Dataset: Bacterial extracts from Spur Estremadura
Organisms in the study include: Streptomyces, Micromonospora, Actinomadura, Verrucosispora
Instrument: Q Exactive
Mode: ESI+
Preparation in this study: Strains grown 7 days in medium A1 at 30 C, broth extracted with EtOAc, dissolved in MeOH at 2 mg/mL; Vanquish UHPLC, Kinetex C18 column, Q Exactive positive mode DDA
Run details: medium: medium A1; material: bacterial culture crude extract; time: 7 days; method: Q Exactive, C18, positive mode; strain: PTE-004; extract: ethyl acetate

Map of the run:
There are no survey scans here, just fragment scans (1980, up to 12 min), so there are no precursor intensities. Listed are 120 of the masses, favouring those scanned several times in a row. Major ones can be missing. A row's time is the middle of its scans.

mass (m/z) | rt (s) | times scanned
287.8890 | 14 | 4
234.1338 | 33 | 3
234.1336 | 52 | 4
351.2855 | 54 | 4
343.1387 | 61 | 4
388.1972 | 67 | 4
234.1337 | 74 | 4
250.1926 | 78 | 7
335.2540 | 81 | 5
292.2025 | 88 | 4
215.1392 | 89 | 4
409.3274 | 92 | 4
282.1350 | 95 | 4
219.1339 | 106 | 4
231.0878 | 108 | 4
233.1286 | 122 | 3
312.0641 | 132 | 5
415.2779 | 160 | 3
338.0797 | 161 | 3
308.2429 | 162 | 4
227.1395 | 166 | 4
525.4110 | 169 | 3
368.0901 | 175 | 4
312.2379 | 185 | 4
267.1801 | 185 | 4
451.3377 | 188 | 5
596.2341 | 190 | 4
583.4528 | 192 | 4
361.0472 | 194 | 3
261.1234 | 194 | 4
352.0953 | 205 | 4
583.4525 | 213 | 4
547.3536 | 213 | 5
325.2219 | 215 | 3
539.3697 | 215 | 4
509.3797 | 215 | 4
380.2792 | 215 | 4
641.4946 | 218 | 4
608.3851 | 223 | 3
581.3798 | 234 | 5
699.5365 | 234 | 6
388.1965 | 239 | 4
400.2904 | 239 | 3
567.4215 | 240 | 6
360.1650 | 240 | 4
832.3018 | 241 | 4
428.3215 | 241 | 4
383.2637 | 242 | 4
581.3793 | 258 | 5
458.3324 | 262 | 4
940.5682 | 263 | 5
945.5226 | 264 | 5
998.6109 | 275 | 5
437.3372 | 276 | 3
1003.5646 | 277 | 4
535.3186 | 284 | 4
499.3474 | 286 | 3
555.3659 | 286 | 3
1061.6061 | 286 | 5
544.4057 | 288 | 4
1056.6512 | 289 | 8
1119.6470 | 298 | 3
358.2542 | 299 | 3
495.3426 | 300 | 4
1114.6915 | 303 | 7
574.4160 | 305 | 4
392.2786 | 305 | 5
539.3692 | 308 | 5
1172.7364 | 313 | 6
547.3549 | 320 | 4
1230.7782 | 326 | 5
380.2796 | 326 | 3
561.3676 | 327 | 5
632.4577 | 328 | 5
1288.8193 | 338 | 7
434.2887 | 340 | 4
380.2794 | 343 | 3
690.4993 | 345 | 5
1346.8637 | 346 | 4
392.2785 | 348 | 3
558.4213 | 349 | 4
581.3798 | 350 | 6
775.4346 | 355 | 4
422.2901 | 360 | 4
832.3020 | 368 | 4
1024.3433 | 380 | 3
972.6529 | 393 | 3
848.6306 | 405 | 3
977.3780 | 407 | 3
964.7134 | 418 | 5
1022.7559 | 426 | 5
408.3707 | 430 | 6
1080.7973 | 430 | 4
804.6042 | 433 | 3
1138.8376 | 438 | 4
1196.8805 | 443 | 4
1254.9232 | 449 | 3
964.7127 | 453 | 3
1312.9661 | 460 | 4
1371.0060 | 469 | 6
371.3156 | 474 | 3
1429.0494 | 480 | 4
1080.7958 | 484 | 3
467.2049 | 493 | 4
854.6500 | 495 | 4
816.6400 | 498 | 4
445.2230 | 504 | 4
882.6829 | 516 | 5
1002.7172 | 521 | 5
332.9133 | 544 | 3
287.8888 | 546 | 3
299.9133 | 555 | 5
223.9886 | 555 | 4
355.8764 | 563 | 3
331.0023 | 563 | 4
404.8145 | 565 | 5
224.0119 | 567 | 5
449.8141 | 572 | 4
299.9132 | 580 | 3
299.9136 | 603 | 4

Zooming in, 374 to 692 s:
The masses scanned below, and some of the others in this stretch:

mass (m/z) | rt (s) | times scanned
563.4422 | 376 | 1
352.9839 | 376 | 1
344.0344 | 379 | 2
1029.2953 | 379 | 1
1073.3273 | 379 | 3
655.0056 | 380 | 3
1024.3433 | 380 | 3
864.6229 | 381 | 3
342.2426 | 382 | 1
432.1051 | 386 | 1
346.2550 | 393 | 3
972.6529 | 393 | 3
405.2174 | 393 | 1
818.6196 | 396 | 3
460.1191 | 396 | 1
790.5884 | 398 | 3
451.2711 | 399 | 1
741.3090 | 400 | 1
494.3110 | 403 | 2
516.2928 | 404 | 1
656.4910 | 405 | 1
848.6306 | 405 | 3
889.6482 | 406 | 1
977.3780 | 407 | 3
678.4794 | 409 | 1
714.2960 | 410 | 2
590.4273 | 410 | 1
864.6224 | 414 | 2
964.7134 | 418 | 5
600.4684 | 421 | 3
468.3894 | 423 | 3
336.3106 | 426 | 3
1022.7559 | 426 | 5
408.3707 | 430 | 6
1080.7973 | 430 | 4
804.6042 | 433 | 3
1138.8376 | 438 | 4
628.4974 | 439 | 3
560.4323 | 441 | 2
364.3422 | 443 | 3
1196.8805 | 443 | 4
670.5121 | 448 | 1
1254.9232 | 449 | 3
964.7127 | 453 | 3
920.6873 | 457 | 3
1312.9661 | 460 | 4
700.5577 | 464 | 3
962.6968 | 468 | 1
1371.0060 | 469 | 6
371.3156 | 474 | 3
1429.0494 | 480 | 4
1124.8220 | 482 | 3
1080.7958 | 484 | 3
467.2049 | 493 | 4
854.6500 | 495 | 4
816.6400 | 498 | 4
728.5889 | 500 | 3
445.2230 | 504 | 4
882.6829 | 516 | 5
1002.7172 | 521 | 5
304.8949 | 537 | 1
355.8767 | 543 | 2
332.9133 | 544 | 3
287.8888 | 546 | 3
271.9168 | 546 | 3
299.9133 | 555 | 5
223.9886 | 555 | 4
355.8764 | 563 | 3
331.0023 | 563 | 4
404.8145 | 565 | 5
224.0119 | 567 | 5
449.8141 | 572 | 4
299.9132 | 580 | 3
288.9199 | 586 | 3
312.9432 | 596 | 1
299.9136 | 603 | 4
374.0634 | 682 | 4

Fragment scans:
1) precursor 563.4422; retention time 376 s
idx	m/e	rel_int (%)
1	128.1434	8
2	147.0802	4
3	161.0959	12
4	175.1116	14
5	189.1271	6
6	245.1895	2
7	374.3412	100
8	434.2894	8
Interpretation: Best ion formula, uncertain: C33H59N2O5+. This scan alone may not settle the call. (p = 0.72)

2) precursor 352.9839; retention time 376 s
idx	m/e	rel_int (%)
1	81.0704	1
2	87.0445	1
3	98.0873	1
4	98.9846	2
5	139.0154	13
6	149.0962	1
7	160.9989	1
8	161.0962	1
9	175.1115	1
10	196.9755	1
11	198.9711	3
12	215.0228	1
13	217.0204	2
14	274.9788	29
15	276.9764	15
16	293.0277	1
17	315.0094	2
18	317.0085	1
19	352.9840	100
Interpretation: Reads as inorganic or metal-containing ion. (p = 0.80)

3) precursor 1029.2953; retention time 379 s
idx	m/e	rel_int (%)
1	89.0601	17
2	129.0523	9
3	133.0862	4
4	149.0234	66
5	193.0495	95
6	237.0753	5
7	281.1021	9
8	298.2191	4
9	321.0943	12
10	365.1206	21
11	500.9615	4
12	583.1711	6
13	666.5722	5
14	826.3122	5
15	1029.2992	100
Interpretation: Best ion formula, uncertain: C50H54NaO22+. Another ion of the same compound would help confirm this. (p = 0.69)

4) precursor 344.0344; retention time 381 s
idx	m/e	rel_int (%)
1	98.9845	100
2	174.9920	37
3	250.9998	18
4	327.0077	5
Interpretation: Likely formula C9H18Cl3O4P ([M+NH4]+, ion C9H22Cl3NO4P+). (p = 0.97) Class: Organic phosphoric acids and derivatives.

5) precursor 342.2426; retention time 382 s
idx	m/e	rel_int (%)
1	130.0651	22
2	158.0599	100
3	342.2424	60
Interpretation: Likely formula C22H31NO2 ([M+H]+, ion C22H32NO2+). (p = 0.77)

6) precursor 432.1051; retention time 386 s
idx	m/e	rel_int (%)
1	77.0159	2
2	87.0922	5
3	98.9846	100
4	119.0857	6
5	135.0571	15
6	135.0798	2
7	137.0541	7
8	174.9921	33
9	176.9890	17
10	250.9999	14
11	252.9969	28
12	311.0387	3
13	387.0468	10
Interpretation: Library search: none. No formula scored well. Precursor loses C2H7N to 387.0468. By mass alone: 119.0857 C9H11+.

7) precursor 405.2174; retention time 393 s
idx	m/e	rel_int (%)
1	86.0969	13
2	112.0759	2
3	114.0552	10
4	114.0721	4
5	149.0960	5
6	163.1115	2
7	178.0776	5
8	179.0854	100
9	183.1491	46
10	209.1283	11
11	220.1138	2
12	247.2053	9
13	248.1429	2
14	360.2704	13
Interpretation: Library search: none. Ranked ion formulas (unconfirmed): C25H29N2O3+, score 0.78. Top candidate: [M+H]+ of C25H28N2O3. By mass alone: 114.0552 C5H8NO2+, 86.0969 C5H12N+.

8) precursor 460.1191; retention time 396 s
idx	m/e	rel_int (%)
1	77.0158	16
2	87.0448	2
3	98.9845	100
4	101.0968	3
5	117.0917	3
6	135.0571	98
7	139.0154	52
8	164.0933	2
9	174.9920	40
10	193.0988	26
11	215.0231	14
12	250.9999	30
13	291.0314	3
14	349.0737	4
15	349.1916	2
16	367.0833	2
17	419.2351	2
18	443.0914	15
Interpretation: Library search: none. Ranked ion formulas (unconfirmed): C23H24Cl2N3O3+, score 0.08.

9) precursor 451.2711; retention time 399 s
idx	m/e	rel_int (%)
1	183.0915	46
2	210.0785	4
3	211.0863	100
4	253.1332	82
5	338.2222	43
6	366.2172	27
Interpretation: Composition C26H35N4O3+; not identified further. (p = 0.92)

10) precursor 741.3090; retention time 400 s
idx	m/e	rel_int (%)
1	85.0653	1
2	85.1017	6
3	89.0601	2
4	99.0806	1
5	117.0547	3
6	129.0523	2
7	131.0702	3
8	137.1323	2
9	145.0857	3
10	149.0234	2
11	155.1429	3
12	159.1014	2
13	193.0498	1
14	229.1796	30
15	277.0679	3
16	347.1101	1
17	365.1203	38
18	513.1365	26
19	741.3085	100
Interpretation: Likely formula C37H50O14 ([M+Na]+, ion C37H50NaO14+). (p = 0.90)

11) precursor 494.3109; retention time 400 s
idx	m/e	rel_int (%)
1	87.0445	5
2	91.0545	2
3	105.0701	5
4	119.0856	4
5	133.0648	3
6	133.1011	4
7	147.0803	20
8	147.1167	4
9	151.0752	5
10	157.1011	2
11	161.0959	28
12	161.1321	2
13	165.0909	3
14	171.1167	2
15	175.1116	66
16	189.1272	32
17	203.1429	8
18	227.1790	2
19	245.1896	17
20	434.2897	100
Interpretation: Composition C27H44NO7+; not identified further. (p = 0.93)

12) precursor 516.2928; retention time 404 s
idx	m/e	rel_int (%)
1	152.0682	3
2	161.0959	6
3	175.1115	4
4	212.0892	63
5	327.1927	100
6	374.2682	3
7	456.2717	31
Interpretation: Composition C27H43NNaO7+; not identified further. Another ion of the same compound would help confirm this. (p = 0.91)

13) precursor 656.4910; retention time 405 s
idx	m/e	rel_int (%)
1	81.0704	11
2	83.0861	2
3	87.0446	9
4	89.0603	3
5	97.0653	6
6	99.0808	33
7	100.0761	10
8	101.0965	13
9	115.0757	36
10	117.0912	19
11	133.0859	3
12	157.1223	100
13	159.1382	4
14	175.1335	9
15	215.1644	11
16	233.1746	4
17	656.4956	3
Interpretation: Likely formula C33H66O11 ([M+NH4]+, ion C33H70NO11+). (p = 0.87). Class: Organooxygen compounds.
Structure candidates for C33H66O11 [M+NH4]+, most likely first: C=CCOCC(C)OCC(C)OCC(C)OCC(C)OCC(C)OCC(C)OCC(C)OCC(C)OCC(C)OCC(C)O (in silico) (0.15); C=CCOC(C)COC(C)COC(C)COC(C)COC(C)COC(C)COC(C)COC(C)COC(C)COC(C)CO (in silico) (0.05); something else (0.80)

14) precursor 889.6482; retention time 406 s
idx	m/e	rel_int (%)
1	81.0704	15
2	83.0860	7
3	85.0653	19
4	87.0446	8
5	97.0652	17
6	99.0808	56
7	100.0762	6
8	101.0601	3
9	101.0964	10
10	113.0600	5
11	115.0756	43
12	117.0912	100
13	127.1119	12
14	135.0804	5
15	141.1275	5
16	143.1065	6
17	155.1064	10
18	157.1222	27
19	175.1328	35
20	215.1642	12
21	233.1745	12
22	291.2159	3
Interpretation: Composition C45H93O16+; not identified further. (p = 0.94) Class: Organooxygen compounds.

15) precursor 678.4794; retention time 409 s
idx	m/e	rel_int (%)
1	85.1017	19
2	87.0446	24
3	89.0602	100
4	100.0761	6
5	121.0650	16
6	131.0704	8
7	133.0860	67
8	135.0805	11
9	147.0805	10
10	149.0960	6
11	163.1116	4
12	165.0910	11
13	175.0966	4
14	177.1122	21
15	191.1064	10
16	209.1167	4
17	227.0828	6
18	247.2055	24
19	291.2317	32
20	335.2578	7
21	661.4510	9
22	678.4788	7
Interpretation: Composition C35H68NO11+; not identified further. (p = 0.99) Class: Phenol ethers.

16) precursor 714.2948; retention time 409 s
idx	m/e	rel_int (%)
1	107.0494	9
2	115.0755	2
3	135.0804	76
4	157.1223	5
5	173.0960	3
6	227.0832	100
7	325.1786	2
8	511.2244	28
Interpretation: Level 4: C26H53NO19P+.

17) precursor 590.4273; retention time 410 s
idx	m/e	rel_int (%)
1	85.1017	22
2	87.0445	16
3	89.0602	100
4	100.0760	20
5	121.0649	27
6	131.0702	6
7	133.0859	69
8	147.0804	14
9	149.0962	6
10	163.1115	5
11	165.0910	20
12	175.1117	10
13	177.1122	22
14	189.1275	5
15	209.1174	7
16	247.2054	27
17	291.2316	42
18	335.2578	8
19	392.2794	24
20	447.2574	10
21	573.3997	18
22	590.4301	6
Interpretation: Composition C31H60NO9+; not identified further. (p = 1.00) Class: Phenol ethers.

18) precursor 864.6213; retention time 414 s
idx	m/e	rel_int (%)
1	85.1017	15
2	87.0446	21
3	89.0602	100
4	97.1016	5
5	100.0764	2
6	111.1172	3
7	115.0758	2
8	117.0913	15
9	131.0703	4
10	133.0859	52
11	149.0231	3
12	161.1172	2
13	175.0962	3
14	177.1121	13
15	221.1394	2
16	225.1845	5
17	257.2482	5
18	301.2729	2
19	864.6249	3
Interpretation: Likely formula C42H86O16 ([M+NH4]+, ion C42H90NO16+). (p = 0.83) Class: Organooxygen compounds. This scan alone may not settle the call.

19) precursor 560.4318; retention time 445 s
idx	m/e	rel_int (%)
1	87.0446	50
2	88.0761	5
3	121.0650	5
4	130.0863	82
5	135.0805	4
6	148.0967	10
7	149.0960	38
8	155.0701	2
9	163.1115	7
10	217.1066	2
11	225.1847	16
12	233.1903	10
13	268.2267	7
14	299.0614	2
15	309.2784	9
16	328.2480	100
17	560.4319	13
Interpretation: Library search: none. Ranked ion formulas (unconfirmed): C34H58NO5+, score 0.81. By mass alone: 148.0967 C6H14NO3+, 88.0761 C4H10NO+, 87.0446 C4H7O2+.

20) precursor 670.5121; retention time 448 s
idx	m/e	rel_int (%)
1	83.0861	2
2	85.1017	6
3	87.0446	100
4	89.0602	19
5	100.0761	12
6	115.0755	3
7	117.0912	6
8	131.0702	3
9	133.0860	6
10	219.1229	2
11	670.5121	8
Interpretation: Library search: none. No formula scored well. By mass alone: 100.0761 C5H10NO+, 89.0602 C4H9O2+, 87.0446 C4H7O2+, 85.1017 C6H13+.

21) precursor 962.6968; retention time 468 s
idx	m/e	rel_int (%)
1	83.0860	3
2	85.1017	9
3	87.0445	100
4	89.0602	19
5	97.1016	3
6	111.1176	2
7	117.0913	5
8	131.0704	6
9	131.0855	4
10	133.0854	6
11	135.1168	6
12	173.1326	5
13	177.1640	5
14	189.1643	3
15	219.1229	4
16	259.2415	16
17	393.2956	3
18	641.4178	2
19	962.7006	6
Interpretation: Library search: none. No formula scored well. By mass alone: 135.1168 C10H15+, 89.0602 C4H9O2+, 87.0445 C4H7O2+, 85.1017 C6H13+.

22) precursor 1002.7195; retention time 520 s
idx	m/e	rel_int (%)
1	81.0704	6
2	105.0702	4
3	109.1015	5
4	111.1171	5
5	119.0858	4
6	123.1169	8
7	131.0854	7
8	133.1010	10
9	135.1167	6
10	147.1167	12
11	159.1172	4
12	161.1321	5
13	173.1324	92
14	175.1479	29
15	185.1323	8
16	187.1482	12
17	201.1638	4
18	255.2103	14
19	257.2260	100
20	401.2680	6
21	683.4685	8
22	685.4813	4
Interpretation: Best ion formula, uncertain: C65H96NO7+. (p = 0.56)

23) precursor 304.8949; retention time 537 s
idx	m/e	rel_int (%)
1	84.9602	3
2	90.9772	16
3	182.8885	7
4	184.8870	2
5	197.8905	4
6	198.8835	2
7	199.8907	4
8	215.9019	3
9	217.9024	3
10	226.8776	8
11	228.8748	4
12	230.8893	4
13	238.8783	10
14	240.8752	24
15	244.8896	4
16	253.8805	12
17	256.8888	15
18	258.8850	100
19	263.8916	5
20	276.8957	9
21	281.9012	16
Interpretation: Reads as inorganic or metal-containing ion. (p = 0.80)

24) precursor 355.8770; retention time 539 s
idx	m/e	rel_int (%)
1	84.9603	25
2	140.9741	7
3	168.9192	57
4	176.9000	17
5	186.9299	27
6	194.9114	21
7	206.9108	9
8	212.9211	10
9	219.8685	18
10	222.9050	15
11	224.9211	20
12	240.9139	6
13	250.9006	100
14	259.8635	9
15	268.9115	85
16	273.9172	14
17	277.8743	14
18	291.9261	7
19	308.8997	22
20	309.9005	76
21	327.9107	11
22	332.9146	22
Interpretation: Reads as inorganic or metal-containing ion. (p = 0.80)

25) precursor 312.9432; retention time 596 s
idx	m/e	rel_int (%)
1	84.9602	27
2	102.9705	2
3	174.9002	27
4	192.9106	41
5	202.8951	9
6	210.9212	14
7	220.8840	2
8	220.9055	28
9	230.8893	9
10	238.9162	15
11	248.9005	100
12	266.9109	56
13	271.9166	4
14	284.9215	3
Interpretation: Reads as inorganic or metal-containing ion. (p = 0.80)

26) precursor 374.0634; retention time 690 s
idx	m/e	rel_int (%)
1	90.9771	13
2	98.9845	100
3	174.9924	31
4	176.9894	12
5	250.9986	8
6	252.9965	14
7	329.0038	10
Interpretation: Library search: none. Ranked ion formulas (unconfirmed): C12H18NNaO9P+, score 0.08.

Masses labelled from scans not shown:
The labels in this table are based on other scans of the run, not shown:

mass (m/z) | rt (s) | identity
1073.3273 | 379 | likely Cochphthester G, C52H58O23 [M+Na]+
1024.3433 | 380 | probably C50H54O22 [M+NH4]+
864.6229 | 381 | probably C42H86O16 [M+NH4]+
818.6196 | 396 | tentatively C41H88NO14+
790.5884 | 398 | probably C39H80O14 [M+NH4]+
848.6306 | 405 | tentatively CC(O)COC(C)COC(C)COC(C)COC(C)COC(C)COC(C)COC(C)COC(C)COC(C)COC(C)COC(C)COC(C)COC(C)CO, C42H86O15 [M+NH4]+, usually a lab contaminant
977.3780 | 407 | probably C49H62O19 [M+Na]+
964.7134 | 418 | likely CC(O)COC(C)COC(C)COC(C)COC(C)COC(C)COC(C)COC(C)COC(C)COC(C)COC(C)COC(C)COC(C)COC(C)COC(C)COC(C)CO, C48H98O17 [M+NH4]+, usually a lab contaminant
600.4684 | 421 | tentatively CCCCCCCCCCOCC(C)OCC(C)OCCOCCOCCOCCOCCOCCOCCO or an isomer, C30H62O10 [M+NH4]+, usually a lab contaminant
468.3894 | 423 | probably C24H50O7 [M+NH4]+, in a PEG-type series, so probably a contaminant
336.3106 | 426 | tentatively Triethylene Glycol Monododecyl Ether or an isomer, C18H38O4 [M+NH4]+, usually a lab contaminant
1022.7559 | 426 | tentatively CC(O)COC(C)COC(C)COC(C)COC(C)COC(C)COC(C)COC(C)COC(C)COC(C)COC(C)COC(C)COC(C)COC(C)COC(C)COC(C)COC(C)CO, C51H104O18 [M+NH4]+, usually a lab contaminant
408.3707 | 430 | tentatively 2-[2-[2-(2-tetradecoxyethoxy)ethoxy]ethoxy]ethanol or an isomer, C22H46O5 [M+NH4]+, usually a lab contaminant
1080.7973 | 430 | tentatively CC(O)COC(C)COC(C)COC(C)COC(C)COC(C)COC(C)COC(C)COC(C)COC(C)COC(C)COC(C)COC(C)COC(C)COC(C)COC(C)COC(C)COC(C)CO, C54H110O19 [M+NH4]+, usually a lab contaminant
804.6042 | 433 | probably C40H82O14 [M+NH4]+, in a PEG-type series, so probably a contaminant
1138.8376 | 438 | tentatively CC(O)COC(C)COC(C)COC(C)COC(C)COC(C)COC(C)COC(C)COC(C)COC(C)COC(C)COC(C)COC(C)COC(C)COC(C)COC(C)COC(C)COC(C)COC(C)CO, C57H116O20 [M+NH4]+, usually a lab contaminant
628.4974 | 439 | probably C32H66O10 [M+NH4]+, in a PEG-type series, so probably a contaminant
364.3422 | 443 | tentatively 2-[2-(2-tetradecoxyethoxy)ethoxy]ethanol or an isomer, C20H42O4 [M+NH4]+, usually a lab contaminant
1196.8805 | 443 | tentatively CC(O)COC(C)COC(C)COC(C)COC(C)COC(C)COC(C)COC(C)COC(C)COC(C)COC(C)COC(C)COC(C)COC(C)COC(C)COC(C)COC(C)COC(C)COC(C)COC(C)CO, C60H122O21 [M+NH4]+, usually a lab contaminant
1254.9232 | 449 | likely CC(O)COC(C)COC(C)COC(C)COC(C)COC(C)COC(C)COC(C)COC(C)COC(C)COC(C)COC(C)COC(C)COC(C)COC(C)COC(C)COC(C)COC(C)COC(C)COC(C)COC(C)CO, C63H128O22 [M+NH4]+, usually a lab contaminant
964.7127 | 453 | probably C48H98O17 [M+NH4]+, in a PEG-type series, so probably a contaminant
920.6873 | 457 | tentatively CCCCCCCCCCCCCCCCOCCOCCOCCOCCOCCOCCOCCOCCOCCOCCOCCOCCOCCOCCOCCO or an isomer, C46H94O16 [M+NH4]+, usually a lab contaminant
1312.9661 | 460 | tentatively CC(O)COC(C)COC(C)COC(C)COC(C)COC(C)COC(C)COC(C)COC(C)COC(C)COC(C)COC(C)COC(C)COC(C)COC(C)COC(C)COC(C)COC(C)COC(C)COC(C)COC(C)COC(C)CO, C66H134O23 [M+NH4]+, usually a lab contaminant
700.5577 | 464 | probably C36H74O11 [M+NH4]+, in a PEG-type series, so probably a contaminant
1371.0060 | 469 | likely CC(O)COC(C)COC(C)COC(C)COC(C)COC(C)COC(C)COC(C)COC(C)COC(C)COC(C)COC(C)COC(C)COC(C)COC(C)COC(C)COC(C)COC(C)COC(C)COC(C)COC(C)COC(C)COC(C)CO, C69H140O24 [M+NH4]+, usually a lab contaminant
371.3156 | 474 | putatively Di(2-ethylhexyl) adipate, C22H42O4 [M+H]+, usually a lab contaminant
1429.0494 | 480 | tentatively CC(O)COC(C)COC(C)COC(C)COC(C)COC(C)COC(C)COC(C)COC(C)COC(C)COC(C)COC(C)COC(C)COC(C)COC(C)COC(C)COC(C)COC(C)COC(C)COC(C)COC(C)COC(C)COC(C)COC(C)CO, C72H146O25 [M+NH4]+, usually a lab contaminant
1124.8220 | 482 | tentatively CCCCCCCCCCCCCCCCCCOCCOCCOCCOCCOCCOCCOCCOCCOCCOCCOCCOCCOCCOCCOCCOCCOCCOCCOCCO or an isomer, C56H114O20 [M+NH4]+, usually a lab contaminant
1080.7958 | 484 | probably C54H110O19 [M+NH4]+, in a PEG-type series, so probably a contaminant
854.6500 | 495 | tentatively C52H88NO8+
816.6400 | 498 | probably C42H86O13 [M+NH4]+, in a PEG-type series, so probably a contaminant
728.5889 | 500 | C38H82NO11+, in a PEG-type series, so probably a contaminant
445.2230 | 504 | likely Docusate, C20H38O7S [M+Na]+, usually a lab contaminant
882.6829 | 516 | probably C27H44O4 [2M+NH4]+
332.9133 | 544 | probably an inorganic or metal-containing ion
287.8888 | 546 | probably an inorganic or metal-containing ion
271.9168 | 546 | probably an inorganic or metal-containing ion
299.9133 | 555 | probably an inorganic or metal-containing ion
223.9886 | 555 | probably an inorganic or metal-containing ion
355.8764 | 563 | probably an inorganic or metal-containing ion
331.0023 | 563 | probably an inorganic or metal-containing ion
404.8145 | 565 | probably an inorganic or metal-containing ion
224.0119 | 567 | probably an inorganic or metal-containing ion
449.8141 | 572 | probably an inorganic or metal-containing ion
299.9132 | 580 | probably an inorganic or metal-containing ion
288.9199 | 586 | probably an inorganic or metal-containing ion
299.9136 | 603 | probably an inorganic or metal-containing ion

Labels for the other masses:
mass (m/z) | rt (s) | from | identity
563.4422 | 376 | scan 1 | tentatively C33H59N2O5+
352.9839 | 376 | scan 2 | probably an inorganic or metal-containing ion
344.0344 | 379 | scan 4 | probably C9H18Cl3O4P [M+NH4]+
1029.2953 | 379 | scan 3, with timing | probably [M+Na]+ of the molecule that gives 1024.3433 (C50H54O22)
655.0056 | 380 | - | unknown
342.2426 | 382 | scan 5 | probably C22H31NO2 [M+H]+
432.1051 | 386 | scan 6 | unknown
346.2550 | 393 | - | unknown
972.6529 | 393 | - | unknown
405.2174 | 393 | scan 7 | unknown
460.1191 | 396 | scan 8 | unknown
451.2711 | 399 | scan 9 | C26H35N4O3+
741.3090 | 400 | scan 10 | probably C37H50O14 [M+Na]+
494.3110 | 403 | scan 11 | C27H44NO7+
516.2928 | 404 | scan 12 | probably C27H43NNaO7+
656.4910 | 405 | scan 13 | probably C33H66O11 [M+NH4]+
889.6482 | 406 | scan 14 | C45H93O16+
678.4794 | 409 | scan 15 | C35H68NO11+
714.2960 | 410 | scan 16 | C26H53NO19P+
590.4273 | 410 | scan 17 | C31H60NO9+
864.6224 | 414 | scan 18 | probably C42H86O16 [M+NH4]+, in a PEG-type series, so probably a contaminant
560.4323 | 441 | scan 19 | unknown
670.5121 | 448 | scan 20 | unknown
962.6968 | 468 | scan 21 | unknown
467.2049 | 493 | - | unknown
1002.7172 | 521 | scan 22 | tentatively C65H96NO7+
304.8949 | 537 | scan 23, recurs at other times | probably an inorganic or metal-containing ion (perhaps background, or a peak's tail)
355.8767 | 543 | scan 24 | probably an inorganic or metal-containing ion
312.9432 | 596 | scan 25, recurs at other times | probably an inorganic or metal-containing ion (perhaps background, or a peak's tail)
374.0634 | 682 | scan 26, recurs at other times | unknown (perhaps background, or a peak's tail)

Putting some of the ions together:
- At 380 s, 2 masses probably come from one molecule, C50H54O22: 1024.3433 [M+NH4]+ and 1029.2953 [M+Na]+.